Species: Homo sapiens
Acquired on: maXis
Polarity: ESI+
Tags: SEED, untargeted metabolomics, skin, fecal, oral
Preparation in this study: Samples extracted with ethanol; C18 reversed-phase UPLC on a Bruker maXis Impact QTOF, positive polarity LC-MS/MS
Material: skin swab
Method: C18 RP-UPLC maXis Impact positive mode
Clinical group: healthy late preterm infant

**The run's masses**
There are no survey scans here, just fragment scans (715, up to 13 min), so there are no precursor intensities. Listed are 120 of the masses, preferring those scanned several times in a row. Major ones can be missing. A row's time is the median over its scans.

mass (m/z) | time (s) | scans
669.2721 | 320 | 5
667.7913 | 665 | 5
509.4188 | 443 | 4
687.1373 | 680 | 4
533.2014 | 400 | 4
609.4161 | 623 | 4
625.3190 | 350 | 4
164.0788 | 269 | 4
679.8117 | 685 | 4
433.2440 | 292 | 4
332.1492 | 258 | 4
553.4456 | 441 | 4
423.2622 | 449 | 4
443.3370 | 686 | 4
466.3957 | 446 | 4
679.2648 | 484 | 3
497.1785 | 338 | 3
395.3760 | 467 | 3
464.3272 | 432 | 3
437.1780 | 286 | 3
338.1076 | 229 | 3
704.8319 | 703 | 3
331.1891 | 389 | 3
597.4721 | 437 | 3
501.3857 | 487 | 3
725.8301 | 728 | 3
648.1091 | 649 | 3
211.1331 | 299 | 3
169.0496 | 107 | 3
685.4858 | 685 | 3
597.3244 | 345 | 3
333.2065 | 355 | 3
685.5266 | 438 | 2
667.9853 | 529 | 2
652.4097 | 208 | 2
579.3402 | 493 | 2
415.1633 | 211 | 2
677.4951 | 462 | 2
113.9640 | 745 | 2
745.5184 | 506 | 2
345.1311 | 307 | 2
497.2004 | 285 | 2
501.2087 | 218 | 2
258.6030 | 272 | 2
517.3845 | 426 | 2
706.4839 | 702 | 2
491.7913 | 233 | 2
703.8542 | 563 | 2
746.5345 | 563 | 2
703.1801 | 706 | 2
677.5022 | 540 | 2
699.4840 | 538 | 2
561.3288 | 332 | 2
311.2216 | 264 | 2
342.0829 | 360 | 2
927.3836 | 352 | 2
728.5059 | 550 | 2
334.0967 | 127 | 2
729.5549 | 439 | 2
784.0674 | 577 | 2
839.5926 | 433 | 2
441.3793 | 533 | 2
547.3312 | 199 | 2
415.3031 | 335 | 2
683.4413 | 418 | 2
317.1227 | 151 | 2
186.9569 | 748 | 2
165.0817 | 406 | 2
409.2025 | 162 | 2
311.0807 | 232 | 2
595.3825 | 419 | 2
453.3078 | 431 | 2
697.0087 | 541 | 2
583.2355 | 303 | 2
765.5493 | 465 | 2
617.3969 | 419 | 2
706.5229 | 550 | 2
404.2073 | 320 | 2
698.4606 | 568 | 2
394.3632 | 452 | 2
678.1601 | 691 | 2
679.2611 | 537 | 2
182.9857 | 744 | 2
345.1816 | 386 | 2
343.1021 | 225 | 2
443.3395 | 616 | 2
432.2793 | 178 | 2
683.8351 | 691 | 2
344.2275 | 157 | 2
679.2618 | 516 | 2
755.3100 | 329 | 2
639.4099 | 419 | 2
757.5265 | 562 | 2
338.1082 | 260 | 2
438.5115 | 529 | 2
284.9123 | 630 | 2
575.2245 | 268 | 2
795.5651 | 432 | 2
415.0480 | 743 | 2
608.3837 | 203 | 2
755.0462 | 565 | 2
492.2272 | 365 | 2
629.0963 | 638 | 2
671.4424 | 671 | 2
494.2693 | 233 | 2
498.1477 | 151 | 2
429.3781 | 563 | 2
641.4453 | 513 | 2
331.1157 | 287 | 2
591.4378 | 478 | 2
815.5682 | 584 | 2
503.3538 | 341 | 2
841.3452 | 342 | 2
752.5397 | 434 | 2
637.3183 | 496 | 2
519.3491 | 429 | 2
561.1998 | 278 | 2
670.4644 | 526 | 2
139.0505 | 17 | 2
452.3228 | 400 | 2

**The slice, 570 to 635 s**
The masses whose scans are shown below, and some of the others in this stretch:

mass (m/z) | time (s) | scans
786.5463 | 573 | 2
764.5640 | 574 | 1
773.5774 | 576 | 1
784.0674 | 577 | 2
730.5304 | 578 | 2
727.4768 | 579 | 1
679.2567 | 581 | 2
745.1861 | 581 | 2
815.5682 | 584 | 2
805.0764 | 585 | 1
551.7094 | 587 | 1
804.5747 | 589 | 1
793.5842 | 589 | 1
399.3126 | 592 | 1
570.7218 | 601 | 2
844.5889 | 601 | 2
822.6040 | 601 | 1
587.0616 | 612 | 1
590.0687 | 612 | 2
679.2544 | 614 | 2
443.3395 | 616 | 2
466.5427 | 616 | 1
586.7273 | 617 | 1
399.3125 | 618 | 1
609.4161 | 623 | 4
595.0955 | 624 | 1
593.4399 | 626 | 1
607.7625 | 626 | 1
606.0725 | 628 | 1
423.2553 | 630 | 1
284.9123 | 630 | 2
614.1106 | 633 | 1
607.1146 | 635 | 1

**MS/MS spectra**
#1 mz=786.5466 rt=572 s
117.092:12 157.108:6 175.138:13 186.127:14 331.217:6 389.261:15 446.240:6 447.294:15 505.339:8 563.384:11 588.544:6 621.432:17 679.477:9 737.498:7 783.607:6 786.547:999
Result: A weak lead: PC O-36:6, C44H78NO7P, [M+Na]+. Another ion of the same compound would help confirm this. Confidence 0.63.
Fragment ions:
- 117.092 C6H13O2+
- 786.547 C44H78NNaO7P+ precursor

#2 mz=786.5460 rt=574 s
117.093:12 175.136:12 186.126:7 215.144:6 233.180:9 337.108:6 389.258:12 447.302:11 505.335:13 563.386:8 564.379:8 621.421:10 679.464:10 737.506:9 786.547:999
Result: A weak lead: PC O-36:6, C44H78NO7P, [M+Na]+. Another ion of the same compound would help confirm this. Confidence 0.69.
Fragment ions:
- 117.093 C6H13O2+
- 215.144 C15H19O+
- 786.547 C44H78NNaO7P+ precursor

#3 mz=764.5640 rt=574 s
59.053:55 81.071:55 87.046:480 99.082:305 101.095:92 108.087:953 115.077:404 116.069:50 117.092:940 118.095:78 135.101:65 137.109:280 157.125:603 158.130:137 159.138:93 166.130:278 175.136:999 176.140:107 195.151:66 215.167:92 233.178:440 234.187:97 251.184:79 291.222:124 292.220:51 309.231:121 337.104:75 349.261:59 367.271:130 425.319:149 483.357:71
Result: Comes out with scan 1, and together they fit one molecule, C44H78NO7P, as [M+Na]+ there and [M+H]+ here. A weak lead: PC O-36:6, C44H78NO7P, [M+H]+. This scan alone may not settle the call. Confidence 0.62.
Fragment ions:
- 81.071 C6H9+
- 99.082 C6H11O+
- 101.095 C6H13O+
- 115.077 C6H11O2+
- 116.069 C5H10NO2+
- 117.092 C6H13O2+
- 135.101 C6H15O3+
- 159.138 C9H19O2+
- 234.187 C15H24NO+
- 425.319 C25H46O3P+
- 483.357 C28H52O4P+

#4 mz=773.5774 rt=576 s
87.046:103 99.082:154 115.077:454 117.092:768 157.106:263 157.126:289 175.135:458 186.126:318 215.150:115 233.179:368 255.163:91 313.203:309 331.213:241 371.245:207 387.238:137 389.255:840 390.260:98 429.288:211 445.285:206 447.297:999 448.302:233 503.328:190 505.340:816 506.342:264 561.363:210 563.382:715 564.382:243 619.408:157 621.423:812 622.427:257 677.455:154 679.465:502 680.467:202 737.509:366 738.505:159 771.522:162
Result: Fragments with one fitting formula: 115.077 C6H11O2+, 99.082 C6H11O+. No confident formula. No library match.

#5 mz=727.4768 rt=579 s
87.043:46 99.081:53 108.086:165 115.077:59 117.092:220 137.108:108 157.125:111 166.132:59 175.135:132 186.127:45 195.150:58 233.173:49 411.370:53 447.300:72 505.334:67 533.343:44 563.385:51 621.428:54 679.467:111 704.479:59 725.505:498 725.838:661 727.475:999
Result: Fragments with one fitting formula: 115.077 C6H11O2+, 87.043 C4H7O2+. No confident formula. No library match.

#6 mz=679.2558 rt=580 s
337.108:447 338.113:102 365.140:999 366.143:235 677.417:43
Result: Candidate ion formulas, none certain: C31H44NaO15+ 0.10. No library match.

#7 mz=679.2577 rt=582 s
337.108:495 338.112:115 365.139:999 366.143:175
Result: Candidate ion formulas, none certain: C33H43O15+ 0.29; C31H44NaO15+ 0.09. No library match.

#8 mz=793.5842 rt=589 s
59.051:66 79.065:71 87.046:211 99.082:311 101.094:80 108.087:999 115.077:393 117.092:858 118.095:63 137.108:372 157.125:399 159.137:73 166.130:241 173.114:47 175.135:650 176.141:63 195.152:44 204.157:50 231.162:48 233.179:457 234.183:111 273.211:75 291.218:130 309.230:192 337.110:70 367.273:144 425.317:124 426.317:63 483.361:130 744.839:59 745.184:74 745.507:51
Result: Fragments with one fitting formula: 137.108 C8H13N2+, 59.051 C3H7O+. No confident formula. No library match.

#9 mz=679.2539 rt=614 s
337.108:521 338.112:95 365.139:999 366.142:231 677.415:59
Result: Candidate ion formulas, none certain: C40H39O10+ 0.20. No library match.

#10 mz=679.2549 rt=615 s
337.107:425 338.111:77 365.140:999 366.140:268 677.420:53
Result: Candidate ion formulas, none certain: C40H39O10+ 0.12. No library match.

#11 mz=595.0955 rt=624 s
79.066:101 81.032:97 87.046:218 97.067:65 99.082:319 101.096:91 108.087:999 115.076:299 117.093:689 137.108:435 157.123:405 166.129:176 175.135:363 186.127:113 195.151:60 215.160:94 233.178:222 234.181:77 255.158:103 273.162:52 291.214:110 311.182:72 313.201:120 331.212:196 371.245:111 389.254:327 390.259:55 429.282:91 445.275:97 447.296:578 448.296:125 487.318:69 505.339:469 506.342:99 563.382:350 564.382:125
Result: Fragments with one fitting formula: 137.108 C8H13N2+, 117.093 C6H13O2+, 99.082 C6H11O+, 87.046 C4H7O2+. No confident formula. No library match.

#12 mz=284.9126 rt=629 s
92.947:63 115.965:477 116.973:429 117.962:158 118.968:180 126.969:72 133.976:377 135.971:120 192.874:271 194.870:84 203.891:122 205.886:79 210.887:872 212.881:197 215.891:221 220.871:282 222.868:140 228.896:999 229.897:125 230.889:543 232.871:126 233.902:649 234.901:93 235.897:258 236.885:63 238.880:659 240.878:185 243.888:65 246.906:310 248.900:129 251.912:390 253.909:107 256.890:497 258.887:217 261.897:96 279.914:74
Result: Reads as inorganic or metal-containing ion. Confidence 0.80.

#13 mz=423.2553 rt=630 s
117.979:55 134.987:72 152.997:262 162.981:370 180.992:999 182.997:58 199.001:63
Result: Ion C20H40O7P+, likely [M+H]+ of C20H39O7P; structure open. This scan alone may not settle the call. Confidence 0.77.
Structure candidates for C20H39O7P [M+H]+, most likely first:
- dibutyl 2-dibutoxyphosphorylbutanedioate, CCCCOC(=O)CC(C(=O)OCCCC)P(=O)(OCCCC)OCCCC: 0.26
- (1,4-dioctoxy-1,4-dioxobutan-2-yl)phosphonic acid, CCCCCCCCOC(=O)CC(C(=O)OCCCCCCCC)P(=O)(O)O: 0.10
- not listed: 0.64
Fragment ions:
- 162.981 C4H4O5P+
- 180.992 C4H6O6P+

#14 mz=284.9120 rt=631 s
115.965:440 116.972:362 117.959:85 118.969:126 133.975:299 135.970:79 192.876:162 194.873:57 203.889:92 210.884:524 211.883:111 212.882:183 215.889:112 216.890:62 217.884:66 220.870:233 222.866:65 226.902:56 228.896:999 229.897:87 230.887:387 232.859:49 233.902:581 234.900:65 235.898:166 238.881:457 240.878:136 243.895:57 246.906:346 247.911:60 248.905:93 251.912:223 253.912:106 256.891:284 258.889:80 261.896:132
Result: Reads as inorganic or metal-containing ion. Confidence 0.80.

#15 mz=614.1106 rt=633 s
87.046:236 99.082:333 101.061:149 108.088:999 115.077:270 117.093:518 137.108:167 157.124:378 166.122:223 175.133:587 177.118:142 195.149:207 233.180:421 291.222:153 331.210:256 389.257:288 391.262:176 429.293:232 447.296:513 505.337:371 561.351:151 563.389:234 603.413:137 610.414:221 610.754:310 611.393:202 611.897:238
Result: Fragments with one fitting formula: 157.124 C9H17O2+, 87.046 C4H7O2+. No confident formula. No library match.

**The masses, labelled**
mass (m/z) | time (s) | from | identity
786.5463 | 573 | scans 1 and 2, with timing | probably [M+Na]+ of the molecule that gives 764.5640 (tentatively PC O-36:6)
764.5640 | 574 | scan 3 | tentatively PC O-36:6, C44H78NO7P [M+H]+
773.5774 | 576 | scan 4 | not assigned
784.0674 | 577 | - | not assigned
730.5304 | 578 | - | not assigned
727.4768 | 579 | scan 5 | not assigned
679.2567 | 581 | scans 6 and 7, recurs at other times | not assigned (perhaps background, or a peak's tail)
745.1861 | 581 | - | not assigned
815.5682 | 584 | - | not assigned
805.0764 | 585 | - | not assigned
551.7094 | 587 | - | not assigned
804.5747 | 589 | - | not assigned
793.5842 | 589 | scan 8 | not assigned
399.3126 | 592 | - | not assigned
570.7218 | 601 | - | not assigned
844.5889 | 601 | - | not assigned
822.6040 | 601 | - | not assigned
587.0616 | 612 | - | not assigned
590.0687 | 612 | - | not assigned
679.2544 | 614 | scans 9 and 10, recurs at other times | not assigned (perhaps background, or a peak's tail)
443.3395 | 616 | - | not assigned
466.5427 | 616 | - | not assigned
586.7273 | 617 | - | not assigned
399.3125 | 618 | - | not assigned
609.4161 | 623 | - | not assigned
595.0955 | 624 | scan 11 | not assigned
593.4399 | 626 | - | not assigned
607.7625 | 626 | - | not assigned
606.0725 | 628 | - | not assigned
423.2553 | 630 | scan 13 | probably C20H39O7P [M+H]+
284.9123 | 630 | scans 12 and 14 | probably an inorganic or metal-containing ion
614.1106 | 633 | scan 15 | not assigned
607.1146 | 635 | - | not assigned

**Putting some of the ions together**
- At 574 s, 2 masses probably come from one molecule, tentatively PC O-36:6 (C44H78NO7P): 764.5640 [M+H]+ and 786.5463 [M+Na]+.